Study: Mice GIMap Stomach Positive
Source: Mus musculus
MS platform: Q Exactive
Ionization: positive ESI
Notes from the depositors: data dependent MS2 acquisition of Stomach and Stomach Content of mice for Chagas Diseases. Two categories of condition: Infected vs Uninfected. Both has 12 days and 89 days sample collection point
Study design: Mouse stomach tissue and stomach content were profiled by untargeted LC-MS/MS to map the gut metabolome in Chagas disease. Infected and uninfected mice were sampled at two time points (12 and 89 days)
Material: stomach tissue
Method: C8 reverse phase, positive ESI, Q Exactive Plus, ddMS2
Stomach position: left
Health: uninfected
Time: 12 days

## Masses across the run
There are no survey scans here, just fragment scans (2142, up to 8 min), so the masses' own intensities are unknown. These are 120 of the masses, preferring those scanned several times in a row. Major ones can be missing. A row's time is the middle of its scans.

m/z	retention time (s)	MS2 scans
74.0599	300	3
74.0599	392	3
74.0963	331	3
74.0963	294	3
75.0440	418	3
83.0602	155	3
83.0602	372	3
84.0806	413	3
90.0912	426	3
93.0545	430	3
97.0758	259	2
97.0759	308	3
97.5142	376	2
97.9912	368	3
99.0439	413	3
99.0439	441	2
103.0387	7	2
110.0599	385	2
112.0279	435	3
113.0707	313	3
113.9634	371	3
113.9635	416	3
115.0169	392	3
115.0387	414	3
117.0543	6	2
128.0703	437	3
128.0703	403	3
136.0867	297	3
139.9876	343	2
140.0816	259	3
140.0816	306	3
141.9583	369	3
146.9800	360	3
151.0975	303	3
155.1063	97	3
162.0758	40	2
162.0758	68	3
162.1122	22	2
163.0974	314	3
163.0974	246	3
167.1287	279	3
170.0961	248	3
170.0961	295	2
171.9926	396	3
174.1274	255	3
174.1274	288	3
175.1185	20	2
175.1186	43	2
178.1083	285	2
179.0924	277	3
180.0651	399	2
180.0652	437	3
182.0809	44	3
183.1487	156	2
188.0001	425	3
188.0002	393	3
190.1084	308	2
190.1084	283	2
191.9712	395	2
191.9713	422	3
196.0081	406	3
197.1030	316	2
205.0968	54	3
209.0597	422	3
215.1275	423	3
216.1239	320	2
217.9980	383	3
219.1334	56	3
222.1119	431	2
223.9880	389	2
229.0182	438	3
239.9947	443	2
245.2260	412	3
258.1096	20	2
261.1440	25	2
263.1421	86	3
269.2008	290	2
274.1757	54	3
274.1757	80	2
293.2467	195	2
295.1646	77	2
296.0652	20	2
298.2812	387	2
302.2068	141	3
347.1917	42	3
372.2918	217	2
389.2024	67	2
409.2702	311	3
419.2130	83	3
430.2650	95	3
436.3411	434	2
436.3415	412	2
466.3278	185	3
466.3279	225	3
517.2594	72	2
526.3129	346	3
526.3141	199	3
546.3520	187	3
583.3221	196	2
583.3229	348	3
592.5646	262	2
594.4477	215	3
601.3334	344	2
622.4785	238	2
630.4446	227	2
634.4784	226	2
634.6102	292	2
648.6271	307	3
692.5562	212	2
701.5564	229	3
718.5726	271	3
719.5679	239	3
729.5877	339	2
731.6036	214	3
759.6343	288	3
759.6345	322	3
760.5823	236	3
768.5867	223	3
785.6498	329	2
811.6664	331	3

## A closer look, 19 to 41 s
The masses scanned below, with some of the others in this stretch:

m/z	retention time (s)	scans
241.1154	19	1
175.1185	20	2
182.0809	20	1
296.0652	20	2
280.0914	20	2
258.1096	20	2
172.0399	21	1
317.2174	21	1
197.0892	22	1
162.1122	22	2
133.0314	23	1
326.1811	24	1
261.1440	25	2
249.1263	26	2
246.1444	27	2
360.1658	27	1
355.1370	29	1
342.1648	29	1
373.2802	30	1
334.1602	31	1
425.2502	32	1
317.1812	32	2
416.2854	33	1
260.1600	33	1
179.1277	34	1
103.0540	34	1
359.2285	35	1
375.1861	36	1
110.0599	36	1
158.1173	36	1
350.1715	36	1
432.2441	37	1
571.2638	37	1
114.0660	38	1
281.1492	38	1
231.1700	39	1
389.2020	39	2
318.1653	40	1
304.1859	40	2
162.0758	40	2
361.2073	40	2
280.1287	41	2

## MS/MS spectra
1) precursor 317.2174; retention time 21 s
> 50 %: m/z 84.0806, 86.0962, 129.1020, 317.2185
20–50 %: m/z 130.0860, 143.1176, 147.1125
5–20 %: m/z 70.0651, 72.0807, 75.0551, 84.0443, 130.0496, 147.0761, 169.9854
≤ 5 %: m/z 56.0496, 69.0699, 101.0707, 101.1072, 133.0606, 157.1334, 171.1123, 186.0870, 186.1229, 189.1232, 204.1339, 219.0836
Assigned ions: 147.1125 C6H15N2O2+, 143.1176 C7H15N2O+, 130.0860 C6H12NO2+, 129.1020 C6H13N2O+, 86.0962 C5H12N+, 84.0806 C5H10N+. Ion C14H29N4O4+, likely [M+H]+ of C14H28N4O4; structure open. (p = 0.98).
Possible structures for C14H28N4O4 [M+H]+ (probability): leucylglycyllysine, CC(C)CC(N)C(=O)NCC(=O)NC(CCCCN)C(=O)O 9% | isoleucylglycyllysine, CCC(C)C(N)C(=O)NCC(=O)NC(CCCCN)C(=O)O 7% | glycylisoleucyllysine, CCC(C)C(NC(=O)CN)C(=O)NC(CCCCN)C(=O)O 4% | not listed 80%

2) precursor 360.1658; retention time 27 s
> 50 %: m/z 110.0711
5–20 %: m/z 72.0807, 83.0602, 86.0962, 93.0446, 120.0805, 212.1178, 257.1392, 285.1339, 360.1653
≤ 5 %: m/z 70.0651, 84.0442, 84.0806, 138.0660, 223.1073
Assigned ions: 285.1339 C15H17N4O2+, 257.1392 C14H17N4O+, 120.0805 C8H10N+, 110.0711 C5H8N3+, 86.0962 C5H12N+, 83.0602 C4H7N2+. [M+H]+ of C17H21N5O4; probably NC(Cc1cnc[nH]1)C(=O)NC(Cc1ccccc1)C(=O)NCC(=O)O or a near isomer. (p = 0.77)

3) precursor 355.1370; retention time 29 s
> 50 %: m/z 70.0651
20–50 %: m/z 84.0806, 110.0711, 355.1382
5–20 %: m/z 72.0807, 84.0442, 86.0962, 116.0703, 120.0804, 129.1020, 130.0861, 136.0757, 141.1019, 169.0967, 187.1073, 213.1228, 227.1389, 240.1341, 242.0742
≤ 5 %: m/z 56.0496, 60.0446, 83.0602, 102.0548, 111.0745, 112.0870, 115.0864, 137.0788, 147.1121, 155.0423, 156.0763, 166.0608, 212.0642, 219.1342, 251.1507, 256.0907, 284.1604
Best ion formula, uncertain: C13H24KN4O5+. Another ion of the same compound would help confirm this. (p = 0.62)

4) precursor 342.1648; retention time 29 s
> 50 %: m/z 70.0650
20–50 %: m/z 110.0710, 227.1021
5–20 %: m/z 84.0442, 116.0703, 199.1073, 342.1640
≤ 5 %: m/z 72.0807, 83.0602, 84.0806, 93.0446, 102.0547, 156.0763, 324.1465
Assigned ions: 227.1021 C10H15N2O4+, 199.1073 C9H15N2O3+, 116.0703 C5H10NO2+, 110.0710 C5H8N3+, 84.0442 C4H6NO+, 70.0650 C4H8N+. [M+H]+ of C15H23N3O6; probably Pro-Glu-Pro, O=C(O)CCC(NC(=O)C1CCCN1)C(=O)N1CCCC1C(=O)O or a near isomer. (p = 0.73)

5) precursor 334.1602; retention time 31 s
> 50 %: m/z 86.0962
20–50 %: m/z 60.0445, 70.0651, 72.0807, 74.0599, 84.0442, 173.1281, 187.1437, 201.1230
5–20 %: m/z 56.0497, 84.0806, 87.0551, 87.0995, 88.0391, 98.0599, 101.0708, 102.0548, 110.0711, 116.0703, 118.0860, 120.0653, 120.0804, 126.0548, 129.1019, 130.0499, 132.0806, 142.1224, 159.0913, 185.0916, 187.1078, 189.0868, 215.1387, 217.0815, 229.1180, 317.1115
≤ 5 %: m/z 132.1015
Peaks explained: 173.1281 C8H17N2O2+, 86.0962 C5H12N+. Ion C13H24N3O7+, likely [M+H]+ of C13H23N3O7; structure open. (p = 0.95).
Possible structures for C13H23N3O7 [M+H]+ (probability): Ser-Leu-Asp, CC(C)CC(NC(=O)C(N)CO)C(=O)NC(CC(=O)O)C(=O)O 11% | Ser-Ile-Asp, CCC(C)C(NC(=O)C(N)CO)C(=O)NC(CC(=O)O)C(=O)O 3% | not listed 86%

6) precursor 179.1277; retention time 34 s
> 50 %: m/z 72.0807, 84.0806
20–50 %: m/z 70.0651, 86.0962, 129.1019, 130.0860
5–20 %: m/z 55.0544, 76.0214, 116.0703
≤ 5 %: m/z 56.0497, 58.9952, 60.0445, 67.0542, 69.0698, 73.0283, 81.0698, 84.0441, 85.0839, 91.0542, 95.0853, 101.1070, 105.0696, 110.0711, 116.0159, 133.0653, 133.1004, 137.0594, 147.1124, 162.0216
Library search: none. No formula scored well. By mass alone: 86.0962 C5H12N+, 84.0806 C5H10N+, 72.0807 C4H10N+, 70.0651 C4H8N+. Commonly read as 86.0962 (leucine or isoleucine immonium), 84.0806 (lysine or pipecolate immonium), 70.0651 (proline immonium), though other structures fit.

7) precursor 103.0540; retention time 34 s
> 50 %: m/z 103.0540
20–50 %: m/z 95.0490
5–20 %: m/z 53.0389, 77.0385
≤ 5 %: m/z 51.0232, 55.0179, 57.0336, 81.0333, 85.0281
Assigned ions: 77.0385 C6H5+, 53.0389 C4H5+, 51.0232 C4H3+. Ion formula C8H7+; adduct and structure open.

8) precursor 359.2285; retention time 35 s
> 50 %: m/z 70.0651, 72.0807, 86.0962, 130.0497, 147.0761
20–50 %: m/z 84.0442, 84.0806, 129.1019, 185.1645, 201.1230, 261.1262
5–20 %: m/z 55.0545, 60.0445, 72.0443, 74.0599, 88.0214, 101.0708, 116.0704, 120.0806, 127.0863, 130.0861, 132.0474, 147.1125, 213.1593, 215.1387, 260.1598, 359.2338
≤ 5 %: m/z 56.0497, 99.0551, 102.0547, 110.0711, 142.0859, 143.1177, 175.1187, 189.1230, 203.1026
Peaks explained: 147.0761 C5H11N2O3+, 130.0497 C5H8NO3+, 86.0962 C5H12N+, 84.0442 C4H6NO+, 72.0807 C4H10N+, 70.0651 C4H8N+. Ion C16H31N4O5+, likely [M+H]+ of C16H30N4O5; structure open. (p = 0.95).
Possible structures for C16H30N4O5 [M+H]+ (probability): Val-Leu-Gln, CC(C)CC(NC(=O)C(N)C(C)C)C(=O)NC(CCC(N)=O)C(=O)O 21% | Val-Ile-Gln, CCC(C)C(NC(=O)C(N)C(C)C)C(=O)NC(CCC(N)=O)C(=O)O 12% | not listed 67%

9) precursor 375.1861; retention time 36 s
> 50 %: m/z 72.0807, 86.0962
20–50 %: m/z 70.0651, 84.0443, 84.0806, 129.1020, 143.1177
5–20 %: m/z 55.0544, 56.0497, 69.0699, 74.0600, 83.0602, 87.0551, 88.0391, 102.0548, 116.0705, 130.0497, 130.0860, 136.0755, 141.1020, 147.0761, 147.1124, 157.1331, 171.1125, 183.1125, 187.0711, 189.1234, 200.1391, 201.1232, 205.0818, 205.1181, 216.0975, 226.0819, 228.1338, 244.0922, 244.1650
Fragments: 129.1020 C6H13N2O+, 86.0962 C5H12N+, 84.0806 C5H10N+, 84.0443 C4H6NO+, 72.0807 C4H10N+, 70.0651 C4H8N+. [M+H]+ of C15H26N4O7; a weak lead is Asn-Glu-Ile, CCC(C)C(NC(=O)C(CCC(=O)O)NC(=O)C(N)CC(N)=O)C(=O)O or something close to it. (p = 0.51)

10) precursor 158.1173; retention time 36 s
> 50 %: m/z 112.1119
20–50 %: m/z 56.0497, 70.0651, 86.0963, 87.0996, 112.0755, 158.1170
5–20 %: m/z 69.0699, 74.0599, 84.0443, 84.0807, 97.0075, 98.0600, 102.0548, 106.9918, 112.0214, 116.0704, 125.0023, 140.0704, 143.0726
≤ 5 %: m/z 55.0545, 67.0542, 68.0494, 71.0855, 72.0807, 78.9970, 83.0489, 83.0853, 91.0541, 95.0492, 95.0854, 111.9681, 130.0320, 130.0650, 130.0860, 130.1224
Peaks explained: 112.1119 C7H14N+, 86.0963 C5H12N+, 56.0497 C3H6N+. Ion C8H16NO2+, likely [M+H]+ of C8H15NO2; structure open. (p = 0.84).
Possible structures for C8H15NO2 [M+H]+ (probability): 2-(ethenylamino)-4-methylpentanoic acid, C=CNC(CC(C)C)C(=O)O 12% | 2-methyl-4-(2-methylpropyl)-1,3-oxazolidin-5-one, CC(C)CC1NC(C)OC1=O 4% | not listed 84%

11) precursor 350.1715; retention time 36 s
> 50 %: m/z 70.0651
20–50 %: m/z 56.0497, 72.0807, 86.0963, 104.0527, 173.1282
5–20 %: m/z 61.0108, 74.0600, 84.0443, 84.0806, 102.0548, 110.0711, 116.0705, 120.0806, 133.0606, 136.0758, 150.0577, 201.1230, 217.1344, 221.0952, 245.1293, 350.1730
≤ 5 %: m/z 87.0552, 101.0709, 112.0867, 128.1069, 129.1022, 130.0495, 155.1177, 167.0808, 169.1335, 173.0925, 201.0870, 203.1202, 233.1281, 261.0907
[M+H]+ of C17H23N3O5; a weak lead is Pro-Tyr-Ala, CC(NC(=O)C(Cc1ccc(O)cc1)NC(=O)C1CCCN1)C(=O)O or something close to it. This scan alone may not settle the call. (p = 0.51)

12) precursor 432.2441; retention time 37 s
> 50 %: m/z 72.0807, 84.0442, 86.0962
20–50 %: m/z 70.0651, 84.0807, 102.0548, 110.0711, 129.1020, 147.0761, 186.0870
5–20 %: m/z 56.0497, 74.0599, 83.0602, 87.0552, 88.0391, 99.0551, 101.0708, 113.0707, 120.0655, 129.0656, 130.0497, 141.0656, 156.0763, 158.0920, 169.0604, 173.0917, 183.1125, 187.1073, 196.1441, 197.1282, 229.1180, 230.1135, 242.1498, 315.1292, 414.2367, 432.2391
Fragments: 110.0711 C5H8N3+, 86.0962 C5H12N+, 84.0807 C5H10N+, 84.0442 C4H6NO+, 72.0807 C4H10N+, 70.0651 C4H8N+. Best ion formula, uncertain: C18H34N5O7+. (p = 0.69)

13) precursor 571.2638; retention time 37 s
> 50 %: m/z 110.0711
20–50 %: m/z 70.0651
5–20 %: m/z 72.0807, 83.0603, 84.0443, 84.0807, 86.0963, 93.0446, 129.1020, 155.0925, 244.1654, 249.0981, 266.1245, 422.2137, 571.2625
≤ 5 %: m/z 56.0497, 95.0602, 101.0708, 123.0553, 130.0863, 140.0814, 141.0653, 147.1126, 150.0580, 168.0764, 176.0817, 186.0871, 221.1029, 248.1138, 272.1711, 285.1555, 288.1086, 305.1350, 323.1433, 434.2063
Assigned ions: 266.1245 C11H16N5O3+, 155.0925 C6H11N4O+, 110.0711 C5H8N3+, 70.0651 C4H8N+. [M+H]+ of C23H38N8O7S; a weak lead is CSCCC(NC(=O)C(NC(=O)CNC(=O)C(CCC(N)=O)NC(=O)C(N)Cc1cnc[nH]1)C(C)C)C(=O)O or something close to it. (p = 0.63)

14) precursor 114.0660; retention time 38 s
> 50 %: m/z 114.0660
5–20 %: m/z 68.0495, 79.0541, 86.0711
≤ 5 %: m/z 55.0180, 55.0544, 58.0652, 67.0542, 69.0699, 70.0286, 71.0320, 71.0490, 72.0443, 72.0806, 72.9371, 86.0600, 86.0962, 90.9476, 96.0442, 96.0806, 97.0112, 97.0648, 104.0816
Fragments: 86.0711 C3H8N3+, 72.0443 C3H6NO+, 70.0286 C3H4NO+, 55.0180 C3H3O+. Ion formula C4H8N3O+; adduct and structure open.

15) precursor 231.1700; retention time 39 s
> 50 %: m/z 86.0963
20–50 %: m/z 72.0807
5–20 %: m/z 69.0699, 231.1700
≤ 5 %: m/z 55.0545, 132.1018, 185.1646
Assigned product ions: 86.0963 C5H12N+, 72.0807 C4H10N+, 69.0699 C5H9+, 55.0545 C4H7+. [M+H]+ of C11H22N2O3; a weak lead is H-Ile-Val-OH, CCC(C)C(N)C(=O)NC(C(=O)O)C(C)C or something close to it. (p = 0.52)

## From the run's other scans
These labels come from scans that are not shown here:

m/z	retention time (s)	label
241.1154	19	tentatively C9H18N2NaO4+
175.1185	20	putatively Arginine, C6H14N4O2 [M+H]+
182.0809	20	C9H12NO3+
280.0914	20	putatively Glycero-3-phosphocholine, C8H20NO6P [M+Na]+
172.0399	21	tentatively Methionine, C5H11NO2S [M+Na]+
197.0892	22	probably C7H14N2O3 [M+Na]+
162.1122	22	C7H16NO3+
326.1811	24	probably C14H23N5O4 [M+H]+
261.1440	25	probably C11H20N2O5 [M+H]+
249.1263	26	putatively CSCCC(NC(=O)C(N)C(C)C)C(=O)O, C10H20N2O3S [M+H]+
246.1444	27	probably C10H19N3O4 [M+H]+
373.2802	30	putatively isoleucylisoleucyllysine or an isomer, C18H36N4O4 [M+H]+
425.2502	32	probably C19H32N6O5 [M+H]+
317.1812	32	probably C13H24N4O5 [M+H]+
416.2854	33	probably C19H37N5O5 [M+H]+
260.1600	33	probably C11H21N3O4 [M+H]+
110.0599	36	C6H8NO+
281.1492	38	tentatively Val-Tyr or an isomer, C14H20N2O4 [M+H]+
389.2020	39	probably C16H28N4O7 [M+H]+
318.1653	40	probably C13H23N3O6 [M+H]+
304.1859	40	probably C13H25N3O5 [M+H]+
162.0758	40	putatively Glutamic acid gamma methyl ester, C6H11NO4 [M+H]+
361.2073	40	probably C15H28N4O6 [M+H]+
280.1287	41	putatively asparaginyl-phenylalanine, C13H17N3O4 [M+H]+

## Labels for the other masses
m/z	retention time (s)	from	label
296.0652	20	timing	probably [M+K]+ of the molecule that gives 280.0914 (putatively Glycero-3-phosphocholine)
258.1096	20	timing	probably [M+H]+ of the molecule that gives 280.0914 (putatively Glycero-3-phosphocholine)
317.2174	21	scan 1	probably C14H28N4O4 [M+H]+
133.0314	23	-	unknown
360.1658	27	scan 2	likely NC(Cc1cnc[nH]1)C(=O)NC(Cc1ccccc1)C(=O)NCC(=O)O or an isomer, C17H21N5O4 [M+H]+
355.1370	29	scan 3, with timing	probably [M+K]+ of the molecule that gives 317.1812 (C13H24N4O5)
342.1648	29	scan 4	likely Pro-Glu-Pro or an isomer, C15H23N3O6 [M+H]+
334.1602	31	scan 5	probably C13H23N3O7 [M+H]+
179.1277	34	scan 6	unknown
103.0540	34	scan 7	probably C8H7+
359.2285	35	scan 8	probably C16H30N4O5 [M+H]+
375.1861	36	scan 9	tentatively Asn-Glu-Ile or an isomer, C15H26N4O7 [M+H]+
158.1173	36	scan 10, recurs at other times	probably C8H15NO2 [M+H]+ (perhaps background, or a peak's tail)
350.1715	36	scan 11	tentatively Pro-Tyr-Ala or an isomer, C17H23N3O5 [M+H]+
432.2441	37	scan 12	tentatively C18H34N5O7+
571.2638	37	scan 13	tentatively CSCCC(NC(=O)C(NC(=O)CNC(=O)C(CCC(N)=O)NC(=O)C(N)Cc1cnc[nH]1)C(C)C)C(=O)O or an isomer, C23H38N8O7S [M+H]+
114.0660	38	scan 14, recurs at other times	probably C4H8N3O+ (perhaps background, or a peak's tail)
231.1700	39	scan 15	tentatively H-Ile-Val-OH or an isomer, C11H22N2O3 [M+H]+

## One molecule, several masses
- At 20 s, 3 masses probably come from one molecule, putatively Glycero-3-phosphocholine (C8H20NO6P): 280.0914 [M+Na]+, 258.1096 [M+H]+ and 296.0652 [M+K]+.
- At 32 s, 2 masses probably come from one molecule, C13H24N4O5: 317.1812 [M+H]+ and 355.1370 [M+K]+.